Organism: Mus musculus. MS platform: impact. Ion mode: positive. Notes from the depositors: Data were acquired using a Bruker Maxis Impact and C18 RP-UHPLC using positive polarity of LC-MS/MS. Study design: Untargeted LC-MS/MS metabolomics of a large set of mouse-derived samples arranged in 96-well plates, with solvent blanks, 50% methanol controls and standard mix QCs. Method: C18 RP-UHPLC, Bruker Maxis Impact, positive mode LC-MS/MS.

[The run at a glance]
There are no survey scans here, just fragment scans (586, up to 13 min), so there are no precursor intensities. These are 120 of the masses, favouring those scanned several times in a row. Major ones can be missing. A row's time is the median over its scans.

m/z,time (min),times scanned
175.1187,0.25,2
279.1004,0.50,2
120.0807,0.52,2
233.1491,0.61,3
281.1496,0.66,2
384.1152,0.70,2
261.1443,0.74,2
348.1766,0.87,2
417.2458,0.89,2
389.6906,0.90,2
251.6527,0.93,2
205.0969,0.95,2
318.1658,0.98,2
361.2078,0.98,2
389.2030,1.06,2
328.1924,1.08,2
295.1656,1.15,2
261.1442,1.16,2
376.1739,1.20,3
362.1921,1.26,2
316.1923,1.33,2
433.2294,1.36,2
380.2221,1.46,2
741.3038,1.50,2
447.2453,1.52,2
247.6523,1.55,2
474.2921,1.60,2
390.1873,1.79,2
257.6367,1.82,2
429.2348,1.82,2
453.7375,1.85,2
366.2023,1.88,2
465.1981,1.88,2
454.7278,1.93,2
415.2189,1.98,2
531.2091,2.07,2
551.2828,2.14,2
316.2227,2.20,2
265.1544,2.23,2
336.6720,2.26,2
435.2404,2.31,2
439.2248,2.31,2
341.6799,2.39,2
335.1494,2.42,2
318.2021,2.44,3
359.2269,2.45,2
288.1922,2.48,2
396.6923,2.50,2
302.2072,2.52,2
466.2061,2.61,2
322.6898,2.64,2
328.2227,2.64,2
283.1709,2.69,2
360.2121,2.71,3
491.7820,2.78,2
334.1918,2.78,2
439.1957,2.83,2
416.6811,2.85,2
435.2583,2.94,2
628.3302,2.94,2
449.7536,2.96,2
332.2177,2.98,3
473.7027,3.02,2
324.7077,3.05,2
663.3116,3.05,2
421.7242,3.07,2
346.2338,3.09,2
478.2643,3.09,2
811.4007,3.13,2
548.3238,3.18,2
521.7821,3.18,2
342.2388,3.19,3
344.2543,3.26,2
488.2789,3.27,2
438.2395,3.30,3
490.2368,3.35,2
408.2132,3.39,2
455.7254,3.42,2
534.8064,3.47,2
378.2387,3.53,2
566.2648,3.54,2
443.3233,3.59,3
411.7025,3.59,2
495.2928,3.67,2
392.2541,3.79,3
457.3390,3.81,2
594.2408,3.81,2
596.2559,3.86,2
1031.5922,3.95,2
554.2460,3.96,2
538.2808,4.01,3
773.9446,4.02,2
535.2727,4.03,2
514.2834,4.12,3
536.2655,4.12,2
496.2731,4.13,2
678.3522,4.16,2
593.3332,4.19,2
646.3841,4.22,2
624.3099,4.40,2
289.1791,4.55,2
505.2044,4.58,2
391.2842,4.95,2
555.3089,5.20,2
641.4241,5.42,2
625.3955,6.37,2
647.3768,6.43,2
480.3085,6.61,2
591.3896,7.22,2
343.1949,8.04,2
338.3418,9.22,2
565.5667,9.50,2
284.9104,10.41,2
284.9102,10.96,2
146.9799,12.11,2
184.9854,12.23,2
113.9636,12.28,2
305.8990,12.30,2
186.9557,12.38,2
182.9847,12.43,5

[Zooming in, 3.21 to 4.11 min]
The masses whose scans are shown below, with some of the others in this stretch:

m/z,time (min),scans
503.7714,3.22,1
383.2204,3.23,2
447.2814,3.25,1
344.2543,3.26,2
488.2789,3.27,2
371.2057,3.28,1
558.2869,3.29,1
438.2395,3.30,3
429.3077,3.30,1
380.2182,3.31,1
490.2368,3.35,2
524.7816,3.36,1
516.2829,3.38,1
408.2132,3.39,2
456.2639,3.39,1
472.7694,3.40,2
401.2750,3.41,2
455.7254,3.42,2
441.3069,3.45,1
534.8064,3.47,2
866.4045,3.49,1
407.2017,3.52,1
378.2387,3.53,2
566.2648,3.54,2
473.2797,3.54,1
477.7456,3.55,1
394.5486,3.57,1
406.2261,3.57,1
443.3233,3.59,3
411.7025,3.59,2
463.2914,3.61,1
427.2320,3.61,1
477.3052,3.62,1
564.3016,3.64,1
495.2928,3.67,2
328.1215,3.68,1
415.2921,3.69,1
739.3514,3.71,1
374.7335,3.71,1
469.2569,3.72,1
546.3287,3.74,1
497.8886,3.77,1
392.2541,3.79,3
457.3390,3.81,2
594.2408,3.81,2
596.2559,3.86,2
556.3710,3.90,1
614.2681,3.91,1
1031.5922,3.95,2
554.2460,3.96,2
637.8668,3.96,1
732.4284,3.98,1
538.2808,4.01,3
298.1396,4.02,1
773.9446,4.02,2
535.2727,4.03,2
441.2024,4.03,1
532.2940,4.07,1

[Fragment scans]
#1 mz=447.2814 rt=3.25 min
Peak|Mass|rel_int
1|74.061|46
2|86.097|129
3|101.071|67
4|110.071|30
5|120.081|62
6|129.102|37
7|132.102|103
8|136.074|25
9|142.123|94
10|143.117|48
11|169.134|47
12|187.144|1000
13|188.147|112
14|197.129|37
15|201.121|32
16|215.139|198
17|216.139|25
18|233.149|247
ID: Ion C20H39N4O7+, likely [M+H]+ of C20H38N4O7; structure open. Estimated probability 0.96.
Peak assignments: m/z 233.149 C10H21N2O4+; m/z 215.139 C10H19N2O3+; m/z 187.144 C9H19N2O2+; m/z 169.134 C9H17N2O+; m/z 143.117 C7H15N2O+; m/z 142.123 C8H16NO+; m/z 132.102 C6H14NO2+; m/z 101.071 C4H9N2O+; m/z 86.097 C5H12N+

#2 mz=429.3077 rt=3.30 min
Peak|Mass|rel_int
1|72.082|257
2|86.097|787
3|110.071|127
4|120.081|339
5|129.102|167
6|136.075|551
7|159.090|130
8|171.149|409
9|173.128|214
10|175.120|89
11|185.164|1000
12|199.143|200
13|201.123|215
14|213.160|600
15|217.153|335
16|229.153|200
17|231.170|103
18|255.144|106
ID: Ion C21H41N4O5+, likely [M+H]+ of C21H40N4O5; structure open. Estimated probability 0.97.
Peak assignments: m/z 255.144 C11H19N4O3+; m/z 231.170 C11H23N2O3+; m/z 217.153 C10H21N2O3+; m/z 213.160 C11H21N2O2+; m/z 201.123 C9H17N2O3+; m/z 199.143 C10H19N2O2+; m/z 185.164 C10H21N2O+; m/z 173.128 C8H17N2O2+; m/z 171.149 C9H19N2O+; m/z 110.071 C5H8N3+

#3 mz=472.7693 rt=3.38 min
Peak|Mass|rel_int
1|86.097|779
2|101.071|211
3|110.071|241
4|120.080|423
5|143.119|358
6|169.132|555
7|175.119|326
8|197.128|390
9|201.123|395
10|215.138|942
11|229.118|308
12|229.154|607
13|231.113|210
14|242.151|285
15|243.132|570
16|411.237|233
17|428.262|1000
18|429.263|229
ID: Fragments with one fitting formula: 143.119 C7H15N2O+, 110.071 C5H8N3+, 101.071 C4H9N2O+.

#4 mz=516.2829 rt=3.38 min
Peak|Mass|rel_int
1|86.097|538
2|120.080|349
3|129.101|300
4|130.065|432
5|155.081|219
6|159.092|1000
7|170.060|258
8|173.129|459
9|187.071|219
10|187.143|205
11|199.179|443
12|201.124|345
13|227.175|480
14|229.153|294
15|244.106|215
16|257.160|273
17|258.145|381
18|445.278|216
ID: Fragments with one fitting formula: 159.092 C10H11N2+, 130.065 C9H8N+, 86.097 C5H12N+.

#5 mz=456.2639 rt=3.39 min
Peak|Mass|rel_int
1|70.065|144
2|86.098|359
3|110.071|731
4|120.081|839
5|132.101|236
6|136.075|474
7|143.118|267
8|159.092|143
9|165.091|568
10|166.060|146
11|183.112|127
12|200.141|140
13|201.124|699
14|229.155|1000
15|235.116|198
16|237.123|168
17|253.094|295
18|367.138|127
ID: Fragments with one fitting formula: 159.092 C10H11N2+, 143.118 C7H15N2O+, 70.065 C4H8N+. Candidate ion formulas, none certain: C21H38N5O4S+ 0.08.

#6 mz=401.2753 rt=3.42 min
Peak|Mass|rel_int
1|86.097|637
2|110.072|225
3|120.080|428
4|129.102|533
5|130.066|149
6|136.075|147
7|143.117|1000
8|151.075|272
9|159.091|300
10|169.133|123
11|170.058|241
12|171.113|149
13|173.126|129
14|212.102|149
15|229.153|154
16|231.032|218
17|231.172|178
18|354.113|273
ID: Ion C19H37N4O5+, likely [M+H]+ of C19H36N4O5; structure open. This scan alone may not settle the call. Estimated probability 0.91.
Peak assignments: m/z 212.102 C9H14N3O3+; m/z 171.113 C8H15N2O2+; m/z 169.133 C9H17N2O+; m/z 159.091 C10H11N2+; m/z 151.075 C9H11O2+; m/z 143.117 C7H15N2O+; m/z 110.072 C5H8N3+; m/z 86.097 C5H12N+

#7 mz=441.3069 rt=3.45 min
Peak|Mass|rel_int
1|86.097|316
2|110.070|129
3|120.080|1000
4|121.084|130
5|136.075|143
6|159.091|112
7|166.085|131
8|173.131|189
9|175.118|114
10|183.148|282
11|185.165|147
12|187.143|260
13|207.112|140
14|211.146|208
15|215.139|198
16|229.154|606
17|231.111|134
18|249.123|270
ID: Ion C22H41N4O5+, likely [M+H]+ of C22H40N4O5; structure open. Estimated probability 0.93.
Peak assignments: m/z 229.154 C11H21N2O3+; m/z 215.139 C10H19N2O3+; m/z 207.112 C11H15N2O2+; m/z 187.143 C9H19N2O2+; m/z 185.165 C10H21N2O+; m/z 183.148 C10H19N2O+; m/z 175.118 C6H15N4O2+; m/z 166.085 C7H10N4O+•; m/z 159.091 C10H11N2+; m/z 110.070 C5H8N3+; m/z 86.097 C5H12N+

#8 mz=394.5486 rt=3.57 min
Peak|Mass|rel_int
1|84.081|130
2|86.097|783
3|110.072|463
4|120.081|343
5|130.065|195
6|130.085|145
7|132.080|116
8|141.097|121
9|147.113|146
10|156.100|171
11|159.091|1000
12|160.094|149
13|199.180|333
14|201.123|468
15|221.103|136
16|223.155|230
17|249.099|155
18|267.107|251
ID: Fragments with one fitting formula: 159.091 C10H11N2+, 132.080 C9H10N+, 130.065 C9H8N+, 84.081 C5H10N+.

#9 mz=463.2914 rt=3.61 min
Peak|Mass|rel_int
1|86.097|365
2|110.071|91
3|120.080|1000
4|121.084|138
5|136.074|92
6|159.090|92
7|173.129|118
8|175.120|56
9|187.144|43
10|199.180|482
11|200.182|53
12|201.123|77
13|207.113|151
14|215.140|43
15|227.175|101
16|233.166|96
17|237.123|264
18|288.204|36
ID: Ion C24H39N4O5+, likely [M+H]+ of C24H38N4O5; structure open. Estimated probability 0.96.
Peak assignments: m/z 237.123 C12H17N2O3+; m/z 233.166 C14H21N2O+; m/z 227.175 C12H23N2O2+; m/z 215.140 C10H19N2O3+; m/z 207.113 C11H15N2O2+; m/z 201.123 C9H17N2O3+; m/z 199.180 C11H23N2O+; m/z 187.144 C9H19N2O2+; m/z 173.129 C8H17N2O2+; m/z 110.071 C5H8N3+; m/z 86.097 C5H12N+

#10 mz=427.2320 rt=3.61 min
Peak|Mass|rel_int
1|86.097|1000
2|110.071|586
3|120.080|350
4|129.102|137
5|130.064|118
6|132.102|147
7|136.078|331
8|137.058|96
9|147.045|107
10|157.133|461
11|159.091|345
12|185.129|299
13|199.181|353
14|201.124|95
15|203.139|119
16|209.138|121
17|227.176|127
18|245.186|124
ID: Fragments with one fitting formula: 159.091 C10H11N2+, 130.064 C9H8N+.

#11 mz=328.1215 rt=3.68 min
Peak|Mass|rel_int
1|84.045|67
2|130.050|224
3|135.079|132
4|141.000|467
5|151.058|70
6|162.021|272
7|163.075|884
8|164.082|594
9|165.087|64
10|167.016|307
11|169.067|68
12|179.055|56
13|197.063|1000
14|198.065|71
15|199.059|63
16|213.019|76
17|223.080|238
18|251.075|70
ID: Ion C15H22NO5S+, likely [M+H]+ of C15H21NO5S; structure open. Estimated probability 0.98. Likely class: Carboxylic acids and derivatives.
Peak assignments: m/z 199.059 C9H11O5+; m/z 197.063 C10H13O2S+; m/z 167.016 C8H7O2S+; m/z 164.082 C10H12O2+•; m/z 163.075 C10H11O2+; m/z 162.021 C5H8NO3S+; m/z 151.058 C9H11S+; m/z 141.000 C6H5O2S+; m/z 135.079 C9H11O+; m/z 130.050 C5H8NO3+; m/z 84.045 C4H6NO+

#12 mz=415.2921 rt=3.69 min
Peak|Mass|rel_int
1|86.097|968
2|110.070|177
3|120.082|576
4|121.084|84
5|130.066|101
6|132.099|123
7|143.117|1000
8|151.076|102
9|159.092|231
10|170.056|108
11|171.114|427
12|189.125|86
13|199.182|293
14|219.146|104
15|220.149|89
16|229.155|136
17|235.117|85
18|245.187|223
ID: Ion C20H39N4O5+, likely [M+H]+ of C20H38N4O5; structure open. Estimated probability 0.95.
Peak assignments: m/z 245.187 C12H25N2O3+; m/z 229.155 C11H21N2O3+; m/z 170.056 C6H8N3O3+; m/z 159.092 C10H11N2+; m/z 151.076 C9H11O2+; m/z 143.117 C7H15N2O+; m/z 130.066 C9H8N+; m/z 86.097 C5H12N+

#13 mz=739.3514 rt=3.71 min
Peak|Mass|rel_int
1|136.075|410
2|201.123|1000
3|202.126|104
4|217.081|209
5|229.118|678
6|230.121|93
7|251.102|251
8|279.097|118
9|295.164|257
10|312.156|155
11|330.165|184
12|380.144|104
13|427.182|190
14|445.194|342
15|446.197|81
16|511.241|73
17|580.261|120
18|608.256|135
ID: Ion C33H51N6O13+, likely [M+H]+ of C33H50N6O13; structure open. Estimated probability 0.98.
Peak assignments: m/z 608.256 C27H38N5O11+; m/z 580.261 C26H38N5O10+; m/z 445.194 C18H29N4O9+; m/z 330.165 C14H24N3O6+; m/z 312.156 C14H22N3O5+; m/z 295.164 C15H23N2O4+; m/z 279.097 C13H15N2O5+; m/z 251.102 C12H15N2O4+; m/z 229.118 C10H17N2O4+; m/z 217.081 C8H13N2O5+; m/z 201.123 C9H17N2O3+

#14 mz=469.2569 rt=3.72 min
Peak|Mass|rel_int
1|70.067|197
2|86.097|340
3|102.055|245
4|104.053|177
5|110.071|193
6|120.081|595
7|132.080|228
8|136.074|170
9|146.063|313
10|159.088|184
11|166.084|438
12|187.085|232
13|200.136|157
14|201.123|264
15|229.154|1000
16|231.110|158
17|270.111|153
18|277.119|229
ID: Fragments with one fitting formula: 132.080 C9H10N+, 110.071 C5H8N3+, 102.055 C4H8NO2+.

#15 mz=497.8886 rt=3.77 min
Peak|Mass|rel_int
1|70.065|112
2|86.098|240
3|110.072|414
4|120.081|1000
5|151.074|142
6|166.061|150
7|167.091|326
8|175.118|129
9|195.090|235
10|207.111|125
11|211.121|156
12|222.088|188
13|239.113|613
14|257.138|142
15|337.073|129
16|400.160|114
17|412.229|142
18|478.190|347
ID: Fragments with one fitting formula: 70.065 C4H8N+.

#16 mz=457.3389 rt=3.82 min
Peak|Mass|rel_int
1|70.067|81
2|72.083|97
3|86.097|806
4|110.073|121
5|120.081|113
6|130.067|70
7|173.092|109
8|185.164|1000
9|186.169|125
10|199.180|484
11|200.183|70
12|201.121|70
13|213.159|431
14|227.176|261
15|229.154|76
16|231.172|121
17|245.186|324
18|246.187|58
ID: Ion C23H45N4O5+, likely [M+H]+ of C23H44N4O5; structure open. Estimated probability 0.98.
Peak assignments: m/z 245.186 C12H25N2O3+; m/z 231.172 C14H21N3+•; m/z 229.154 C11H21N2O3+; m/z 213.159 C11H21N2O2+; m/z 199.180 C11H23N2O+; m/z 185.164 C10H21N2O+; m/z 173.092 C7H13N2O3+; m/z 86.097 C5H12N+

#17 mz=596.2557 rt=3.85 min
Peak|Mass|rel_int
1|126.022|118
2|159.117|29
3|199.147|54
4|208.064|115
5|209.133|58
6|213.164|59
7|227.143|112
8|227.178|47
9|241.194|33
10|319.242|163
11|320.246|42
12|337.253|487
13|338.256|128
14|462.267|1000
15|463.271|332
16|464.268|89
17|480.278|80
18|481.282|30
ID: Tentatively 3-Sulfocholyltaurine, CC(CCC(=O)NCCS(=O)(=O)O)C1CCC2C3C(O)CC4CC(OS(=O)(=O)O)CCC4(C)C3CC(O)C12C or a related isomer (C26H45NO10S2, [M+H]+). Estimated probability 0.53.
Structure candidates for C26H45NO10S2 [M+H]+, most likely first: 3-Sulfocholyltaurine, CC(CCC(=O)NCCS(=O)(=O)O)C1CCC2C3C(O)CC4CC(OS(=O)(=O)O)CCC4(C)C3CC(O)C12C (0.40); CC(CCC(=O)NCCS(=O)(=O)O)C1CCC2C3C(OS(=O)(=O)O)CC4CC(O)CCC4(C)C3CC(O)C12C (0.13); CC(CCC(=O)NCCS(=O)(=O)O)C1CCC2C3C(OS(=O)(=O)O)C(O)C4CC(O)CCC4(C)C3CCC12C (0.06); other (0.41)
Peak assignments: m/z 480.278 C22H42NO10+; m/z 464.268 C22H42NO7S+; m/z 462.267 C22H40NO9+; m/z 337.253 C24H33O+; m/z 319.242 C24H31+; m/z 227.178 C17H23+; m/z 227.143 C16H19O+; m/z 213.164 C16H21+; m/z 209.133 C16H17+; m/z 208.064 C7H14NO4S+; m/z 199.147 C15H19+; m/z 126.022 C2H8NO3S+

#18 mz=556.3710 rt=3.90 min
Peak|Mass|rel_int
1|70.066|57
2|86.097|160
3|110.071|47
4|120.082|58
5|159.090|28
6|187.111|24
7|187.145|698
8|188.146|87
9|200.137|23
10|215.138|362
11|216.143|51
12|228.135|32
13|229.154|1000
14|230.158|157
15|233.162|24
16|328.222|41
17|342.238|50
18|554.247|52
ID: Ion C27H50N5O7+, likely [M+H]+ of C27H49N5O7; structure open. Estimated probability 0.98. Likely class: Polypeptides.
Peak assignments: m/z 342.238 C17H32N3O4+; m/z 328.222 C16H30N3O4+; m/z 229.154 C11H21N2O3+; m/z 215.138 C10H19N2O3+; m/z 187.145 C9H19N2O2+; m/z 110.071 C5H8N3+; m/z 86.097 C5H12N+

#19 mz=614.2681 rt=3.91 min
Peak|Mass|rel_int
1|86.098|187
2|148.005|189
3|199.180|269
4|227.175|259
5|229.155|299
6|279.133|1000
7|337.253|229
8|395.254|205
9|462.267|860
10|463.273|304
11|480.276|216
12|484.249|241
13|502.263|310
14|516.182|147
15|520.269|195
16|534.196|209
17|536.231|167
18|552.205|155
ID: Unassigned.

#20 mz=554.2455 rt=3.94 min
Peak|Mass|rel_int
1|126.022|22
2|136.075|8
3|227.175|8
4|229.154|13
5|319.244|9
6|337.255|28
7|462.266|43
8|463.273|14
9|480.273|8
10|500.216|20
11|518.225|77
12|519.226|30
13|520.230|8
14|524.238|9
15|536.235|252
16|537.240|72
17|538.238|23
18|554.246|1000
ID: Ion C27H34FN7O3P+; neutral C27H33FN7O3P, RDBE 15; structure open.

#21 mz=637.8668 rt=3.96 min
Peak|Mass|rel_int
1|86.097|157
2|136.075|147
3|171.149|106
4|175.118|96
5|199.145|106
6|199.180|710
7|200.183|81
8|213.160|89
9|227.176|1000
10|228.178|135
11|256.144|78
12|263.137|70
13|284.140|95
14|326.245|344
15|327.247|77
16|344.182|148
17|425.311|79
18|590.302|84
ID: Fragments with one fitting formula: 171.149 C9H19N2O+, 86.097 C5H12N+.

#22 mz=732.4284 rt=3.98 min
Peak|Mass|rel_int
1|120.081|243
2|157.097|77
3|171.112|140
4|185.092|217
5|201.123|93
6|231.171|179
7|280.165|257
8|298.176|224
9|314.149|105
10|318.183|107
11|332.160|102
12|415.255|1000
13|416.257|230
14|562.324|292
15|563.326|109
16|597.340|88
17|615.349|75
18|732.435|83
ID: Ion C36H58N7O9+, likely [M+H]+ of C36H57N7O9; structure open. Estimated probability 0.92.
Peak assignments: m/z 732.435 precursor; m/z 615.349 C31H47N6O7+; m/z 415.255 C19H35N4O6+; m/z 314.149 C17H20N3O3+; m/z 280.165 C14H22N3O3+; m/z 231.171 C11H23N2O3+; m/z 201.123 C9H17N2O3+; m/z 185.092 C8H13N2O3+; m/z 171.112 C8H15N2O2+; m/z 157.097 C7H13N2O2+

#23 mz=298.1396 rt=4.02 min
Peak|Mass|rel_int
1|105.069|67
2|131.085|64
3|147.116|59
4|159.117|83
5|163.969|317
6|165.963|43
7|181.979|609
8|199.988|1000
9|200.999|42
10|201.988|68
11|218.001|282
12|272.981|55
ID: Fragments with one fitting formula: 159.117 C12H15+, 147.116 C11H15+, 131.085 C10H11+, 105.069 C8H9+.

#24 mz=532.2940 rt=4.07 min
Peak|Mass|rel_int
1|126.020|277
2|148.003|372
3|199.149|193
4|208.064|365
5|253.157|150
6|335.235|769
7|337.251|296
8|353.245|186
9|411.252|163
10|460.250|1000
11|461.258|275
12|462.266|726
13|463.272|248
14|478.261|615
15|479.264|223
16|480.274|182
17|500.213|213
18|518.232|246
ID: Ion C26H46NO8S+, likely [M+H]+ of C26H45NO8S; structure open. Estimated probability 0.85.
Structure candidates for C26H45NO8S [M+H]+, most likely first: CC(CCC(=O)NCCS(=O)(=O)O)C1CCC2(O)C3C(O)CC4CC(O)CC(O)C4(C)C3CCC12C (0.06); CC(CCC(=O)NCCS(=O)(=O)O)C1CCC2C3C(O)C(O)C4CC(O)CCC4(C)C3CC(O)C12C (in silico) (0.05); CC(CCC(=O)NCCS(=O)(=O)O)C1CCC2C3C(O)CC4C(O)C(O)CCC4(C)C3CC(O)C12C (0.03); other (0.86)
Peak assignments: m/z 478.261 C26H40NO5S+; m/z 461.258 C23H41O7S+; m/z 460.250 C26H38NO4S+; m/z 337.251 C24H33O+; m/z 335.235 C24H31O+; m/z 208.064 C7H14NO4S+; m/z 199.149 C15H19+

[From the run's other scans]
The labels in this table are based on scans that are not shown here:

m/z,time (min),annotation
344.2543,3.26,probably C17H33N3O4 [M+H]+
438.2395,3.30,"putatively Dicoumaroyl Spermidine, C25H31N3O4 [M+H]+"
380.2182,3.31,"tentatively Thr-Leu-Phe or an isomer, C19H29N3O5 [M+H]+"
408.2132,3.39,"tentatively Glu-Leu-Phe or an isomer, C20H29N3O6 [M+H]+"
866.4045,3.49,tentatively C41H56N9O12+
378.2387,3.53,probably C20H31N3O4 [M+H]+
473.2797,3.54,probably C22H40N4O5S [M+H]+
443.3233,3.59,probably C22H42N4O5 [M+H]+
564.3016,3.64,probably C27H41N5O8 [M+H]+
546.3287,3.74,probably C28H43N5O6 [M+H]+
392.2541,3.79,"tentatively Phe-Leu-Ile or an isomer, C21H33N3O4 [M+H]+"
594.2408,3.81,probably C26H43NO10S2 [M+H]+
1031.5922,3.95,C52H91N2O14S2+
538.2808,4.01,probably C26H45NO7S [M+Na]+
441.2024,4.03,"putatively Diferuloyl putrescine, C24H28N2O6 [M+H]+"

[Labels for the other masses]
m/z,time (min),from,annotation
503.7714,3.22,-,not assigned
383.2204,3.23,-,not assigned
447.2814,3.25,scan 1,probably C20H38N4O7 [M+H]+
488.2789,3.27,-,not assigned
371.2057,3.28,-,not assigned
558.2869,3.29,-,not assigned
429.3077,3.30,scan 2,probably C21H40N4O5 [M+H]+
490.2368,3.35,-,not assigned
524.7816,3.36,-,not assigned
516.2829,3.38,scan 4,not assigned
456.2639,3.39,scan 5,not assigned
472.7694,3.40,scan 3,not assigned
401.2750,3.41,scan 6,probably C19H36N4O5 [M+H]+
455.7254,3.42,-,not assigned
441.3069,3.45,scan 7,probably C22H40N4O5 [M+H]+
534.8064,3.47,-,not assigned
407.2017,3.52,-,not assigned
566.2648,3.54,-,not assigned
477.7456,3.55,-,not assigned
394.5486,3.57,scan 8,not assigned
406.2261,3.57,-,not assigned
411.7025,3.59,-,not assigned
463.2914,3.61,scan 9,probably C24H38N4O5 [M+H]+
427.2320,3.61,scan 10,not assigned
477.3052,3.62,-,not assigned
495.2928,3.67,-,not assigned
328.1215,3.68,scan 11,probably C15H21NO5S [M+H]+
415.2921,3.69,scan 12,probably C20H38N4O5 [M+H]+
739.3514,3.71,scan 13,probably C33H50N6O13 [M+H]+
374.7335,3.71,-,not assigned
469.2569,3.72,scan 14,not assigned
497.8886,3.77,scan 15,not assigned
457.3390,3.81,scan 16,probably C23H44N4O5 [M+H]+
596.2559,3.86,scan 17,"tentatively 3-Sulfocholyltaurine or an isomer, C26H45NO10S2 [M+H]+"
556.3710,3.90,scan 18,probably C27H49N5O7 [M+H]+
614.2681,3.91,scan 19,not assigned
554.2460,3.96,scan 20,C27H34FN7O3P+
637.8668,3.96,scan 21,not assigned
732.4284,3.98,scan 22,probably C36H57N7O9 [M+H]+
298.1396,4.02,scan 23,not assigned
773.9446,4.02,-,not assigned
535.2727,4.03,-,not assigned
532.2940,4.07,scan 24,probably C26H45NO8S [M+H]+